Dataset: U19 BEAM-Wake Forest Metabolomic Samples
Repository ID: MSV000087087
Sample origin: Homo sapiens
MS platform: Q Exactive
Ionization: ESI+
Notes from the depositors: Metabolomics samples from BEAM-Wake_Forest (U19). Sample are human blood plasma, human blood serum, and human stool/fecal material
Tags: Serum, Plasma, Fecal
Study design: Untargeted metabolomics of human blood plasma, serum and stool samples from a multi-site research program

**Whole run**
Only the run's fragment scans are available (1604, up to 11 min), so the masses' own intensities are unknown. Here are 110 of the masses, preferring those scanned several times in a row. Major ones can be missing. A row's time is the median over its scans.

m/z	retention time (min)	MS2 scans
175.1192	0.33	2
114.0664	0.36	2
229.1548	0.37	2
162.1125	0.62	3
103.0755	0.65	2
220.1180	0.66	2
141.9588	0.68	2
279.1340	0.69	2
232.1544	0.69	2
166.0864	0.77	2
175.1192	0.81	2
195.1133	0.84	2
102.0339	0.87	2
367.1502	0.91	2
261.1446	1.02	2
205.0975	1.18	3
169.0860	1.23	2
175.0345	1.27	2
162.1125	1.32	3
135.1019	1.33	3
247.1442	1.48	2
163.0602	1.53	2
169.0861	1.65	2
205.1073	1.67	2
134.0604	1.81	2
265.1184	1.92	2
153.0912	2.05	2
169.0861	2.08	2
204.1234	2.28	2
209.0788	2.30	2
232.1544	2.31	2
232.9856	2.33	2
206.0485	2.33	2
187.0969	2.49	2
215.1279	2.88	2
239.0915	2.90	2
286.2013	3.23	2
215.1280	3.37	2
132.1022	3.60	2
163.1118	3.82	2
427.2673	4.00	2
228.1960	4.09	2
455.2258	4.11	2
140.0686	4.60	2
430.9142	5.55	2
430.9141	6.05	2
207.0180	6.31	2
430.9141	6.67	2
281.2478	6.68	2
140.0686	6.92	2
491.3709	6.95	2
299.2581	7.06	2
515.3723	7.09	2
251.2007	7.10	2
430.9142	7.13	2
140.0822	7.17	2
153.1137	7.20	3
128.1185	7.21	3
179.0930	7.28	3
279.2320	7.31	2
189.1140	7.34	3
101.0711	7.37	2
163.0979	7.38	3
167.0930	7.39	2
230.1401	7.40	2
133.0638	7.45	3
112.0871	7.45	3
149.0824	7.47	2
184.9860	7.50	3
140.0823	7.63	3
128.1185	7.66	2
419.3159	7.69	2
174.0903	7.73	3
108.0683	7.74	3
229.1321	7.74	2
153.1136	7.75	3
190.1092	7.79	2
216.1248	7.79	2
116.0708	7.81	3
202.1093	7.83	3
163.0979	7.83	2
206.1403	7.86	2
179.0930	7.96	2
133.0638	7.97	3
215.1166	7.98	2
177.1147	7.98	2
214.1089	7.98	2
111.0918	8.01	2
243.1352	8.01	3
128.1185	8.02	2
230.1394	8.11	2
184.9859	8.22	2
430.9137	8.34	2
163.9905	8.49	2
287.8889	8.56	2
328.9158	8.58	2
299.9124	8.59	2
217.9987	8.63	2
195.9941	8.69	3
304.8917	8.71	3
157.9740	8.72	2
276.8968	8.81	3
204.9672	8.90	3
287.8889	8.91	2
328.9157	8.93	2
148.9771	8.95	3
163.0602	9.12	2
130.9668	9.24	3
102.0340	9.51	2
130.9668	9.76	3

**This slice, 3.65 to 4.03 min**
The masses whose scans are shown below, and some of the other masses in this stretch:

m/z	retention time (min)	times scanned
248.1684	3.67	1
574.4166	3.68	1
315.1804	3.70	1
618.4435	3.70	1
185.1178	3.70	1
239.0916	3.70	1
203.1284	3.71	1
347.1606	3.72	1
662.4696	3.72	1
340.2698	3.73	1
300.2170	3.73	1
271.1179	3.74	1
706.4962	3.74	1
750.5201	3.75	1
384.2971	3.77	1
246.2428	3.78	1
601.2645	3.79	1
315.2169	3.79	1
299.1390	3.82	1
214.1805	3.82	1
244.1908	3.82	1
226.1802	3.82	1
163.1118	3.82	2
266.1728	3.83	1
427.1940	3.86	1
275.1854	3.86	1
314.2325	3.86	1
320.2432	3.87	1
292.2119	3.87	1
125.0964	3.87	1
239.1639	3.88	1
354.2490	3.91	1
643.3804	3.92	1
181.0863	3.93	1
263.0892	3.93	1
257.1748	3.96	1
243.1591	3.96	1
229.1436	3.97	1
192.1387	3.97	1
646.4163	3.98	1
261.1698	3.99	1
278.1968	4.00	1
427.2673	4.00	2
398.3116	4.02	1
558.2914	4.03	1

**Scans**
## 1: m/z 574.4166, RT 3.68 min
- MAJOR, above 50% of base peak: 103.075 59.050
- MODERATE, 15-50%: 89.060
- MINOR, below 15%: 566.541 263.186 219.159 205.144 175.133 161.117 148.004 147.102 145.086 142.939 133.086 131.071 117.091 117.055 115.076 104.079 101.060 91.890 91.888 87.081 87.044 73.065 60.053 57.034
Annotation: C27H60NO11+; most likely C27H56O11 as [M+NH4]+. No structure assigned. Estimated probability 0.95.
Peaks:
- 57.034: C3H5O+
- 59.050: C3H7O+
- 73.065: C4H9O+
- 87.044: C4H7O2+
- 89.060: C4H9O2+
- 101.060: C5H9O2+
- 103.075: C5H11O2+
- 117.055: C5H9O3+
- 117.091: C6H13O2+
- 131.071: C6H11O3+
- 133.086: C6H13O3+
- 145.086: C7H13O3+
- 147.102: C7H15O3+
- 161.117: C8H17O3+
- 205.144: C10H21O4+

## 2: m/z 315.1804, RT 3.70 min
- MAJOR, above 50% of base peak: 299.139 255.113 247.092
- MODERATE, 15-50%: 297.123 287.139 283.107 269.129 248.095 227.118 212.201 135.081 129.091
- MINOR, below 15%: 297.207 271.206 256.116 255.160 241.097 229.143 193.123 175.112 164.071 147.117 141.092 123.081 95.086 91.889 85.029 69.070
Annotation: Ion formula probably C16H27O6+. The call may need more than this one scan. Some main peaks are unassigned, so the spectrum may be mixed.

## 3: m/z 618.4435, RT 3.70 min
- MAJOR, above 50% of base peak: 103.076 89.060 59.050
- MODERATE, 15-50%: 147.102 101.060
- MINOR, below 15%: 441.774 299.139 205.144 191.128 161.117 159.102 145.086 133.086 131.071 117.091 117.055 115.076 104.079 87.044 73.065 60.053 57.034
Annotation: C29H64NO12+; most likely C29H60O12 as [M+NH4]+. No structure assigned. Estimated probability 0.85.
Peaks:
- 59.050: C3H7O+
- 87.044: C4H7O2+
- 89.060: C4H9O2+
- 101.060: C5H9O2+
- 103.076: C5H11O2+
- 115.076: C6H11O2+
- 117.091: C6H13O2+
- 131.071: C6H11O3+
- 133.086: C6H13O3+
- 145.086: C7H13O3+
- 147.102: C7H15O3+
- 161.117: C8H17O3+
- 191.128: C9H19O4+
- 205.144: C10H21O4+
Ranked candidates for C29H60O12 [M+NH4]+:
- 0.44 CCCCCCOCCOCCOCCOCCOCCOCCOCCOCCOCCOCCOCCOC
- 0.56 other

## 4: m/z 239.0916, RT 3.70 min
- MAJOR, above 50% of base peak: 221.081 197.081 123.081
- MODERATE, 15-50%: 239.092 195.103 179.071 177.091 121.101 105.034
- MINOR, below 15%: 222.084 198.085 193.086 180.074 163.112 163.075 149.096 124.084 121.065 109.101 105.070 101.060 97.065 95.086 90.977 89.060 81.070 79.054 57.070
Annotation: The ion is C12H15O5+. Estimated probability 1.00.
Peaks:
- 79.054: C6H7+ (C6H8O5 lost)
- 81.070: C6H9+ (C6H6O5 lost)
- 89.060: C4H9O2+ (C8H6O3 lost)
- 95.086: C7H11+ (C5H4O5 lost)
- 97.065: C6H9O+ (C6H6O4 lost)
- 101.060: C5H9O2+ (C7H6O3 lost)
- 105.034: C7H5O+ (C5H10O4 lost)
- 105.070: C8H9+ (C4H6O5 lost)
- 109.101: C8H13+ (C4H2O5 lost)
- 121.101: C9H13+ (C3H2O5 lost)
- 123.081: C8H11O+ (C4H4O4 lost)
- 149.096: C10H13O+ (C2H2O4 lost)
- 163.075: C10H11O2+ (C2H4O3 lost)
- 177.091: C11H13O2+ (CH2O3 lost)
- 179.071: C10H11O3+ (C2H4O2 lost)
- 193.086: C11H13O3+ (CH2O2 lost)
- 195.103: C11H15O3+ (CO2 lost)
- 197.081: C10H13O4+ (C2H2O lost)
- 221.081: C12H13O4+ (H2O lost)
- 239.092: precursor

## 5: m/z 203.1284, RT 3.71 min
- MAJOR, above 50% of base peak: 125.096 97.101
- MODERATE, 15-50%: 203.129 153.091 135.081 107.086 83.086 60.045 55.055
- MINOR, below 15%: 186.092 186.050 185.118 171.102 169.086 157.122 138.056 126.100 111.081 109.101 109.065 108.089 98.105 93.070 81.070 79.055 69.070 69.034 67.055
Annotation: Tentatively COC(=O)CCCCCCCC(=O)O (C10H18O4, [M+H]+). Estimated probability 0.65.
Peaks:
- 55.055: C4H7+ (C6H12O4 lost)
- 67.055: C5H7+ (C5H12O4 lost)
- 69.034: C4H5O+ (C6H14O3 lost)
- 69.070: C5H9+ (C5H10O4 lost)
- 79.055: C6H7+
- 81.070: C6H9+ (C4H10O4 lost)
- 83.086: C6H11+ (C4H8O4 lost)
- 93.070: C7H9+
- 97.101: C7H13+ (C3H6O4 lost)
- 107.086: C8H11+
- 125.096: C8H13O+ (C2H6O3 lost)
- 135.081: C9H11O+
- 153.091: C9H13O2+
- 157.122: C9H17O2+ (CH2O2 lost)
- 171.102: C9H15O3+ (CH4O lost)
- 185.118: C10H17O3+ (H2O lost)
- 203.129: precursor
Ranked candidates for C10H18O4 [M+H]+:
- 0.65 COC(=O)CCCCCCCC(=O)O
- 0.09 Sebacic acid, O=C(O)CCCCCCCCC(=O)O
- 0.26 other

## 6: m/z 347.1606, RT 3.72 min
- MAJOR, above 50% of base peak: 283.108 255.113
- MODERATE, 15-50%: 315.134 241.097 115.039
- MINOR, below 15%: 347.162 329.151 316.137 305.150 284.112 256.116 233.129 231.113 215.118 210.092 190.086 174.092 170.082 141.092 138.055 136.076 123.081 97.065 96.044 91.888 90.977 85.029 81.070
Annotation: C18H23N2O5+; most likely C18H22N2O5 as [M+H]+. No structure assigned. Estimated probability 0.88.
Peaks:
- 81.070: C6H9+
- 85.029: C4H5O2+
- 96.044: C5H6NO+
- 97.065: C6H9O+
- 115.039: C5H7O3+
- 123.081: C8H11O+
- 136.076: C8H10NO+
- 138.055: C7H8NO2+
- 141.092: C8H13O2+
- 170.082: C8H12NO3+ (C10H11NO2 lost)
- 174.092: C11H12NO+ (C7H11NO4 lost)
- 190.086: C11H12NO2+ (C7H11NO3 lost)
- 210.092: C14H12NO+ (C4H11NO4 lost)
- 215.118: C13H15N2O+ (C5H8O4 lost)
- 231.113: C13H15N2O2+ (C5H8O3 lost)
- 233.129: C13H17N2O2+ (C5H6O3 lost)
- 241.097: C14H13N2O2+ (C4H10O3 lost)
- 255.113: C15H15N2O2+ (C3H8O3 lost)
- 283.108: C16H15N2O3+
- 305.150: C16H21N2O4+ (C2H2O lost)
- 315.134: C17H19N2O4+ (CH4O lost)
- 329.151: C18H21N2O4+ (H2O lost)
- 347.162: precursor

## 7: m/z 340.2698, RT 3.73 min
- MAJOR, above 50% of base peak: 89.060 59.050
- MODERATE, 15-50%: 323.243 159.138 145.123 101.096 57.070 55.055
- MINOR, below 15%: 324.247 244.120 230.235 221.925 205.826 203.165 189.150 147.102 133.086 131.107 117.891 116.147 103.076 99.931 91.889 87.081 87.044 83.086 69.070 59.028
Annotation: C16H38NO6+; most likely C16H34O6 as [M+NH4]+. No structure assigned. Estimated probability 0.99.
Peaks:
- 55.055: C4H7+
- 57.070: C4H9+
- 59.050: C3H7O+
- 69.070: C5H9+
- 83.086: C6H11+
- 87.044: C4H7O2+
- 87.081: C5H11O+
- 89.060: C4H9O2+
- 101.096: C6H13O+
- 103.076: C5H11O2+
- 131.107: C7H15O2+
- 133.086: C6H13O3+
- 145.123: C8H17O2+
- 147.102: C7H15O3+
- 159.138: C9H19O2+
- 323.243: C16H35O6+ (NH3 lost)

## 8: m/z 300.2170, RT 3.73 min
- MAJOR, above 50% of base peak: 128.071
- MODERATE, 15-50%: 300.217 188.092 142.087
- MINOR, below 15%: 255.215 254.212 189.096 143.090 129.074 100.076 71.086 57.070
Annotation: C16H30NO4+; most likely C16H29NO4 as [M+H]+. No structure assigned. Estimated probability 0.99.
Peaks:
- 100.076: C5H10NO+
- 128.071: C6H10NO2+ (C10H20O2 lost)
- 142.087: C7H12NO2+ (C9H18O2 lost)
- 188.092: C8H14NO4+ (C8H16 lost)
- 254.212: C15H28NO2+ (CH2O2 lost)
- 300.217: precursor
Ranked candidates for C16H29NO4 [M+H]+:
- 0.22 4-(2-ethylhexoxy)-4-oxo-2-pyrrolidin-1-ylbutanoic acid, CCCCC(CC)COC(=O)CC(C(=O)O)N1CCCC1
- 0.08 CCCCC(CC)COC(=O)CCN1CCCC1C(=O)O (in silico)
- 0.70 other

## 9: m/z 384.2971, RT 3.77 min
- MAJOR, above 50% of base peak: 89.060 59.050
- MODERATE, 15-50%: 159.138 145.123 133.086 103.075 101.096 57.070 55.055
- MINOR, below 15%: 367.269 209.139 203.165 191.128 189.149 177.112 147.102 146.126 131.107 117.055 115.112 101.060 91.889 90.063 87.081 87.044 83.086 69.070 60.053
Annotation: C18H42NO7+; most likely C18H38O7 as [M+NH4]+. No structure assigned. Estimated probability 0.91.
Peaks:
- 55.055: C4H7+
- 57.070: C4H9+
- 59.050: C3H7O+
- 69.070: C5H9+
- 83.086: C6H11+
- 87.044: C4H7O2+
- 87.081: C5H11O+
- 89.060: C4H9O2+
- 101.096: C6H13O+
- 103.075: C5H11O2+
- 115.112: C7H15O+
- 131.107: C7H15O2+
- 133.086: C6H13O3+
- 145.123: C8H17O2+
- 147.102: C7H15O3+
- 159.138: C9H19O2+
- 177.112: C8H17O4+
- 189.149: C10H21O3+
- 191.128: C9H19O4+
- 203.165: C11H23O3+
- 367.269: C18H39O7+ (NH3 lost)
Ranked candidates for C18H38O7 [M+NH4]+:
- 0.07 CCCCOCCCOCCOCCOCCOCCOCCOC (in silico)
- 0.06 CCCCCOCCOCCOCCOCCOCCOCCOC
- 0.87 other

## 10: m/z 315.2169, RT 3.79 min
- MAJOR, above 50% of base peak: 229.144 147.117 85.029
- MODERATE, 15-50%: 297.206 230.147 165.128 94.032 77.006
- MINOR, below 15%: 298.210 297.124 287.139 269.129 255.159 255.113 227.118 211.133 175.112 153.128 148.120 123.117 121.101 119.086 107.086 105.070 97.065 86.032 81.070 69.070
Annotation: Level 4: C17H30O5 | [M+H]+.
Peaks:
- 69.070: C5H9+
- 81.070: C6H9+
- 85.029: C4H5O2+
- 97.065: C6H9O+
- 105.070: C8H9+
- 107.086: C8H11+
- 119.086: C9H11+
- 121.101: C9H13+ (C8H18O5 lost)
- 123.117: C9H15+ (C8H16O5 lost)
- 147.117: C11H15+
- 153.128: C10H17O+ (C7H14O4 lost)
- 165.128: C11H17O+ (C6H14O4 lost)
- 211.133: C12H19O3+ (C5H12O2 lost)
- 229.144: C12H21O4+ (C5H10O lost)
- 255.159: C14H23O4+ (C3H8O lost)
- 297.206: C17H29O4+ (H2O lost)

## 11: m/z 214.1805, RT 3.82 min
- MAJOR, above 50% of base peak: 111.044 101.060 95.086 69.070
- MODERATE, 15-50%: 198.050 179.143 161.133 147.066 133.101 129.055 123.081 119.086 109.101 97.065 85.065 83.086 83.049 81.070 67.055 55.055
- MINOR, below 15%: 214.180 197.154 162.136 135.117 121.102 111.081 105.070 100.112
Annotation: The ion is C12H24NO2+. Estimated probability 0.99.
Peaks:
- 55.055: C4H7+ (C8H17NO2 lost)
- 67.055: C5H7+ (C7H17NO2 lost)
- 69.070: C5H9+ (C7H15NO2 lost)
- 81.070: C6H9+ (C6H15NO2 lost)
- 83.049: C5H7O+ (C7H17NO lost)
- 83.086: C6H11+ (C6H13NO2 lost)
- 85.065: C5H9O+ (C7H15NO lost)
- 95.086: C7H11+ (C5H13NO2 lost)
- 97.065: C6H9O+ (C6H15NO lost)
- 101.060: C5H9O2+ (C7H15N lost)
- 105.070: C8H9+
- 109.101: C8H13+ (C4H11NO2 lost)
- 111.044: C6H7O2+
- 111.081: C7H11O+ (C5H13NO lost)
- 119.086: C9H11+
- 121.102: C9H13+
- 133.101: C10H13+
- 135.117: C10H15+
- 161.133: C12H17+ (2 H2O + NH3 lost)
- 179.143: C12H19O+ (H2O + NH3 lost)
- 197.154: C12H21O2+ (NH3 lost)
- 214.180: precursor

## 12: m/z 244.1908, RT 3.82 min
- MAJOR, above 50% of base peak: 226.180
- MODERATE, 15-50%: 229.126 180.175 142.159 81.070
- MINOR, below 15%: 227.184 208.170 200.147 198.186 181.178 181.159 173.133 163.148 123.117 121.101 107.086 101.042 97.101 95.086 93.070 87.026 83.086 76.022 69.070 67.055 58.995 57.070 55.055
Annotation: C13H26NO3+; most likely C13H25NO3 as [M+H]+. No structure assigned. Estimated probability 0.94.
Peaks:
- 55.055: C4H7+ (C9H19NO3 lost)
- 67.055: C5H7+ (C8H19NO3 lost)
- 69.070: C5H9+ (C8H17NO3 lost)
- 81.070: C6H9+ (C7H17NO3 lost)
- 83.086: C6H11+ (C7H15NO3 lost)
- 95.086: C7H11+ (C6H15NO3 lost)
- 97.101: C7H13+ (C6H13NO3 lost)
- 107.086: C8H11+
- 121.101: C9H13+
- 123.117: C9H15+ (C4H11NO3 lost)
- 142.159: C9H20N+ (C4H6O3 lost)
- 163.148: C12H19+
- 173.133: C13H17+
- 180.175: C12H22N+ (CH2O2 + H2O lost)
- 181.159: C12H21O+ (CH5NO2 lost)
- 198.186: C12H24NO+ (CH2O2 lost)
- 208.170: C13H22NO+ (2 H2O lost)
- 226.180: C13H24NO2+ (H2O lost)
Ranked candidates for C13H25NO3 [M+H]+:
- 0.21 13-amino-13-oxotridecanoic acid, NC(=O)CCCCCCCCCCCC(=O)O (in silico)
- 0.79 other

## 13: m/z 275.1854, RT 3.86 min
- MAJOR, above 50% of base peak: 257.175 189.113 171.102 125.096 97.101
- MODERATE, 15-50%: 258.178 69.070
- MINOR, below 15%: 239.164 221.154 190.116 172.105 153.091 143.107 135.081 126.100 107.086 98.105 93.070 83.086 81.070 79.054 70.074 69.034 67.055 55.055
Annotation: C14H27O5+; most likely C14H26O5 as [M+H]+. No structure assigned. Estimated probability 0.99.
Peaks:
- 55.055: C4H7+
- 67.055: C5H7+
- 69.070: C5H9+
- 81.070: C6H9+ (C8H18O5 lost)
- 83.086: C6H11+ (C8H16O5 lost)
- 97.101: C7H13+ (C7H14O5 lost)
- 107.086: C8H11+
- 125.096: C8H13O+ (C6H14O4 lost)
- 135.081: C9H11O+
- 143.107: C8H15O2+ (C6H12O3 lost)
- 171.102: C9H15O3+ (C5H12O2 lost)
- 189.113: C9H17O4+ (C5H10O lost)
- 221.154: C14H21O2+ (3 H2O lost)
- 239.164: C14H23O3+ (2 H2O lost)
- 257.175: C14H25O4+ (H2O lost)

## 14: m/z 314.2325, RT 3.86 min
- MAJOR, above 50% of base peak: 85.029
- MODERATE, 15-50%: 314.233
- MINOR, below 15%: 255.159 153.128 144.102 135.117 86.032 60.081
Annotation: Lipid CAR 10:1 (C17H32NO4, [M]+), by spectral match.
Peaks:
- 60.081: C3H10N+
- 85.029: C4H5O2+
- 135.117: C10H15+ (C7H17NO4 lost)
- 153.128: C10H17O+ (C7H15NO3 lost)
- 255.159: C14H23O4+ (C3H9N lost)
- 314.233: precursor

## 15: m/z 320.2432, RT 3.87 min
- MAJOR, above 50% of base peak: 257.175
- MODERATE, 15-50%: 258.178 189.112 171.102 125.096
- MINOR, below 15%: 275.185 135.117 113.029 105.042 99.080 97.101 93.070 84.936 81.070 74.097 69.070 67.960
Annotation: C16H34NO5+; most likely C16H30O5 as [M+NH4]+. No structure assigned. Estimated probability 0.90.
Peaks:
- 69.070: C5H9+
- 81.070: C6H9+
- 93.070: C7H9+
- 97.101: C7H13+
- 99.080: C6H11O+
- 125.096: C8H13O+
- 135.117: C10H15+
- 171.102: C9H15O3+
- 189.112: C9H17O4+ (C7H17NO lost)
- 257.175: C14H25O4+
- 275.185: C14H27O5+ (C2H7N lost)

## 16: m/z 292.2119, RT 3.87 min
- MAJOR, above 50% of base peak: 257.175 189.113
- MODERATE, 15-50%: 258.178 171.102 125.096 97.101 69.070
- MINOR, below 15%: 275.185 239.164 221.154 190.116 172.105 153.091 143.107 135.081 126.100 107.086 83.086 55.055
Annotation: Elutes with scan 13, and together they fit one molecule, C14H26O5, as [M+H]+ there and [M+NH4]+ here. Tentatively neopentyl glycol azelate, CC(C)(CO)COC(=O)CCCCCCCC(=O)O (C14H26O5, [M+NH4]+). Estimated probability 0.54. Class: Hydroxy acids and derivatives.
Peaks:
- 69.070: C5H9+
- 83.086: C6H11+
- 97.101: C7H13+ (C7H17NO5 lost)
- 107.086: C8H11+
- 125.096: C8H13O+
- 189.113: C9H17O4+ (C5H13NO lost)
- 257.175: C14H25O4+ (H2O + NH3 lost)
- 275.185: C14H27O5+ (NH3 lost)
Ranked candidates for C14H26O5 [M+NH4]+:
- 0.54 neopentyl glycol azelate, CC(C)(CO)COC(=O)CCCCCCCC(=O)O
- 0.04 9-(5-hydroxypentoxy)-9-oxononanoic acid, O=C(O)CCCCCCCC(=O)OCCCCCO
- 0.42 other

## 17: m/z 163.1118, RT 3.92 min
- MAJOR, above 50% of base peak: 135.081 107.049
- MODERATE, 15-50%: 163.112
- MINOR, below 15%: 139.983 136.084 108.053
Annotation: The ion is C11H15O+. Estimated probability 1.00.
Peaks:
- 107.049: C7H7O+ (C4H8 lost)
- 135.081: C9H11O+ (C2H4 lost)
- 163.112: precursor
Ranked candidates for C11H16O2 [M+H-H2O]+:
- 0.18 1-(4-ethoxyphenyl)propan-1-ol, CCOc1ccc(C(O)CC)cc1
- 0.82 other

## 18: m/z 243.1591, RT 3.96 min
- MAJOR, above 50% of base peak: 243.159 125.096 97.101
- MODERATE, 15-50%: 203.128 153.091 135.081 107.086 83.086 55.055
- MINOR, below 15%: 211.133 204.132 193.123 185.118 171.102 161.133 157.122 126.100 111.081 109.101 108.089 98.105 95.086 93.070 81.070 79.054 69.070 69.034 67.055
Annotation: The ion is C13H23O4+. Estimated probability 1.00.
Peaks:
- 55.055: C4H7+ (C9H16O4 lost)
- 67.055: C5H7+ (C8H16O4 lost)
- 69.034: C4H5O+ (C9H18O3 lost)
- 69.070: C5H9+ (C8H14O4 lost)
- 79.054: C6H7+ (C7H16O4 lost)
- 81.070: C6H9+ (C7H14O4 lost)
- 83.086: C6H11+ (C7H12O4 lost)
- 93.070: C7H9+ (C6H14O4 lost)
- 97.101: C7H13+ (C6H10O4 lost)
- 107.086: C8H11+ (C5H12O4 lost)
- 111.081: C7H11O+ (C6H12O3 lost)
- 125.096: C8H13O+ (C5H10O3 lost)
- 153.091: C9H13O2+ (C4H10O2 lost)
- 157.122: C9H17O2+ (C4H6O2 lost)
- 171.102: C9H15O3+ (C4H8O lost)
- 185.118: C10H17O3+ (C3H6O lost)
- 193.123: C12H17O2+
- 203.128: C10H19O4+ (C3H4 lost)
- 211.133: C12H19O3+ (CH4O lost)
- 243.159: precursor

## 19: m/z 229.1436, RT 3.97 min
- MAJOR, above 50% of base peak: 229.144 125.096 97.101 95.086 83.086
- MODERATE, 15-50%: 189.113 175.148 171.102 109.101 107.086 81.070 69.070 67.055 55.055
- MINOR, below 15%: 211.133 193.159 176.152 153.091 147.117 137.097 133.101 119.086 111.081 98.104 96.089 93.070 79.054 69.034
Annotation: The ion is C12H21O4+. Estimated probability 0.98.
Peaks:
- 55.055: C4H7+ (C8H14O4 lost)
- 67.055: C5H7+ (C7H14O4 lost)
- 69.034: C4H5O+ (C8H16O3 lost)
- 69.070: C5H9+ (C7H12O4 lost)
- 79.054: C6H7+ (C6H14O4 lost)
- 81.070: C6H9+ (C6H12O4 lost)
- 83.086: C6H11+ (C6H10O4 lost)
- 93.070: C7H9+ (C5H12O4 lost)
- 95.086: C7H11+ (C5H10O4 lost)
- 97.101: C7H13+ (C5H8O4 lost)
- 107.086: C8H11+ (C4H10O4 lost)
- 109.101: C8H13+ (C4H8O4 lost)
- 111.081: C7H11O+ (C5H10O3 lost)
- 119.086: C9H11+
- 125.096: C8H13O+ (C4H8O3 lost)
- 133.101: C10H13+
- 137.097: C9H13O+ (C3H8O3 lost)
- 147.117: C11H15+
- 153.091: C9H13O2+ (C3H8O2 lost)
- 171.102: C9H15O3+ (C3H6O lost)
- 189.113: C9H17O4+ (C3H4 lost)
- 211.133: C12H19O3+ (H2O lost)
- 229.144: precursor

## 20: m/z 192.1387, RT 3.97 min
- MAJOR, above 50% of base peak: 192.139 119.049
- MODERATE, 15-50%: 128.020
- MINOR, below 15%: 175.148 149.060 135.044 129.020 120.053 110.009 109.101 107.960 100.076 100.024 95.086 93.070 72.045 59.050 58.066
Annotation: The ion is C12H18NO+. Estimated probability 1.00. Class: Benzene and substituted derivatives.
Peaks:
- 100.076: C5H10NO+ (C7H8 lost)
- 119.049: C8H7O+ (C4H11N lost)
- 192.139: precursor

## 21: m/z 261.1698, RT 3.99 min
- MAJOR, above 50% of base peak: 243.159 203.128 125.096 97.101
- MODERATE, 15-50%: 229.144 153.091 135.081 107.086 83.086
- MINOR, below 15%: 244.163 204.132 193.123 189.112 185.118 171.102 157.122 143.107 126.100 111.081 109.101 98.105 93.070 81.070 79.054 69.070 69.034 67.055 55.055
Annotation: C13H25O5+; most likely C13H24O5 as [M+H]+. No structure assigned. Estimated probability 1.00. Class: Fatty Acyls.
Peaks:
- 55.055: C4H7+
- 67.055: C5H7+ (C8H18O5 lost)
- 69.034: C4H5O+ (C9H20O4 lost)
- 69.070: C5H9+ (C8H16O5 lost)
- 79.054: C6H7+
- 81.070: C6H9+ (C7H16O5 lost)
- 83.086: C6H11+ (C7H14O5 lost)
- 93.070: C7H9+
- 97.101: C7H13+ (C6H12O5 lost)
- 107.086: C8H11+
- 125.096: C8H13O+ (C5H12O4 lost)
- 135.081: C9H11O+
- 157.122: C9H17O2+ (C4H8O3 lost)
- 171.102: C9H15O3+ (C4H10O2 lost)
- 185.118: C10H17O3+ (C3H8O2 lost)
- 189.112: C9H17O4+ (C4H8O lost)
- 203.128: C10H19O4+ (C3H6O lost)
- 229.144: C12H21O4+ (CH4O lost)
- 243.159: C13H23O4+ (H2O lost)
Ranked candidates for C13H24O5 [M+H]+:
- 0.15 9-O-(3-hydroxypropyl) 1-O-methyl nonanedioate, COC(=O)CCCCCCCC(=O)OCCCO (in silico)
- 0.04 9-(4-hydroxybutoxy)-9-oxononanoic acid, O=C(O)CCCCCCCC(=O)OCCCCO
- 0.81 other

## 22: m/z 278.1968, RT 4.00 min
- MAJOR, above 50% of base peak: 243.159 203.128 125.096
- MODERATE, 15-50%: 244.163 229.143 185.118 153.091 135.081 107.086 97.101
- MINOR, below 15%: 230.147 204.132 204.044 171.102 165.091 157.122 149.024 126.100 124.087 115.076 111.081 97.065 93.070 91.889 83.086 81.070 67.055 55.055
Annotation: Comes out with scan 21, and together they fit one molecule, C13H24O5, as [M+H]+ there and [M+NH4]+ here. That would make the ion C13H28NO5+.
Peaks:
- 55.055: C4H7+
- 67.055: C5H7+
- 81.070: C6H9+
- 83.086: C6H11+ (C7H17NO5 lost)
- 93.070: C7H9+
- 97.065: C6H9O+
- 97.101: C7H13+ (C6H15NO5 lost)
- 107.086: C8H11+
- 111.081: C7H11O+
- 115.076: C6H11O2+ (C7H17NO3 lost)
- 125.096: C8H13O+
- 135.081: C9H11O+
- 157.122: C9H17O2+ (C4H11NO3 lost)
- 165.091: C10H13O2+
- 185.118: C10H17O3+
- 203.128: C10H19O4+ (C3H9NO lost)
- 229.143: C12H21O4+
- 243.159: C13H23O4+ (H2O + NH3 lost)
Ranked candidates for C13H24O5 [M+NH4]+:
- 0.15 9-O-(3-hydroxypropyl) 1-O-methyl nonanedioate, COC(=O)CCCCCCCC(=O)OCCCO (in silico)
- 0.04 9-(4-hydroxybutoxy)-9-oxononanoic acid, O=C(O)CCCCCCCC(=O)OCCCCO
- 0.81 other

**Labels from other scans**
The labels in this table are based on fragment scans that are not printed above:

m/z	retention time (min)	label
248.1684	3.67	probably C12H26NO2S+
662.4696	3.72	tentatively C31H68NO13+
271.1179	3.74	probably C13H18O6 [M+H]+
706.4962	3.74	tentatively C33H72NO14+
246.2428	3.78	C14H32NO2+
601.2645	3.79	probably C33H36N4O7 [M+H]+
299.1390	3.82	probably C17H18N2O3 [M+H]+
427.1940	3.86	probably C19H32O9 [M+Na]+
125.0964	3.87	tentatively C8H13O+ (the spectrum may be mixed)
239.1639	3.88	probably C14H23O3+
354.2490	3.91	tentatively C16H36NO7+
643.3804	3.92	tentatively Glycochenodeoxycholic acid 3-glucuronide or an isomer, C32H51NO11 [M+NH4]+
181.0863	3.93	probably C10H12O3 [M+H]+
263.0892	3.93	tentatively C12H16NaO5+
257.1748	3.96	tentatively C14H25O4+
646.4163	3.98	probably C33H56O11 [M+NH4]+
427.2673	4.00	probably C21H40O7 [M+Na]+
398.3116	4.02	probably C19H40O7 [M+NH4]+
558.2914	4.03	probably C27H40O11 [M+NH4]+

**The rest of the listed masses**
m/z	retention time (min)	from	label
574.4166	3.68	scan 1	probably C27H56O11 [M+NH4]+
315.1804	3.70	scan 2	tentatively C16H27O6+ (the spectrum may be mixed)
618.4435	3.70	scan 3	probably C29H60O12 [M+NH4]+
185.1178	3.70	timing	probably [M+H-H2O]+ of the molecule that gives 203.1284 (tentatively COC(=O)CCCCCCCC(=O)O)
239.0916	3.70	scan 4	C12H15O5+
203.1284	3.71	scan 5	tentatively COC(=O)CCCCCCCC(=O)O, C10H18O4 [M+H]+
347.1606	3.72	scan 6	probably C18H22N2O5 [M+H]+
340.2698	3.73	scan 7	probably C16H34O6 [M+NH4]+
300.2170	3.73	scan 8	probably C16H29NO4 [M+H]+
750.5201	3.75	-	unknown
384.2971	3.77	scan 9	probably C18H38O7 [M+NH4]+
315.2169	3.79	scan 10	probably C17H30O5 [M+H]+
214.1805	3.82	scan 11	C12H24NO2+
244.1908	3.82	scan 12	probably C13H25NO3 [M+H]+
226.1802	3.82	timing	probably [M+H-H2O]+ of the molecule that gives 244.1908 (C13H25NO3)
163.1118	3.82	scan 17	C11H15O+
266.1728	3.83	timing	probably [M+Na]+ of the molecule that gives 244.1908 (C13H25NO3)
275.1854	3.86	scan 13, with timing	probably [M+H]+ of the molecule that gives 292.2119 (tentatively neopentyl glycol azelate), usually a lab contaminant
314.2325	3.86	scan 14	putatively CAR 10:1, C17H32NO4 [M]+
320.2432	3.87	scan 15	probably C16H30O5 [M+NH4]+
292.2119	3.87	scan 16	tentatively neopentyl glycol azelate, C14H26O5 [M+NH4]+, usually a lab contaminant
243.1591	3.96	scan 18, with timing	probably [M+H-H2O]+ of the molecule that gives 261.1698 (C13H24O5)
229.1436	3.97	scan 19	C12H21O4+
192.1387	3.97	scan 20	C12H18NO+
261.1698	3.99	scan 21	probably C13H24O5 [M+H]+
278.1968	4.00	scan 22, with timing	probably [M+NH4]+ of the molecule that gives 261.1698 (C13H24O5)

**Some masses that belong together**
- At 3.71 min, 2 masses probably come from one molecule, tentatively COC(=O)CCCCCCCC(=O)O (C10H18O4): 203.1284 [M+H]+ and 185.1178 [M+H-H2O]+.
- At 3.82 min, 3 masses probably come from one molecule, C13H25NO3: 244.1908 [M+H]+, 266.1728 [M+Na]+ and 226.1802 [M+H-H2O]+.
- At 3.87 min, 2 masses probably come from one molecule, tentatively neopentyl glycol azelate (C14H26O5), usually a lab contaminant: 292.2119 [M+NH4]+ and 275.1854 [M+H]+.
- At 3.99 min, 3 masses probably come from one molecule, C13H24O5: 261.1698 [M+H]+, 278.1968 [M+NH4]+ and 243.1591 [M+H-H2O]+.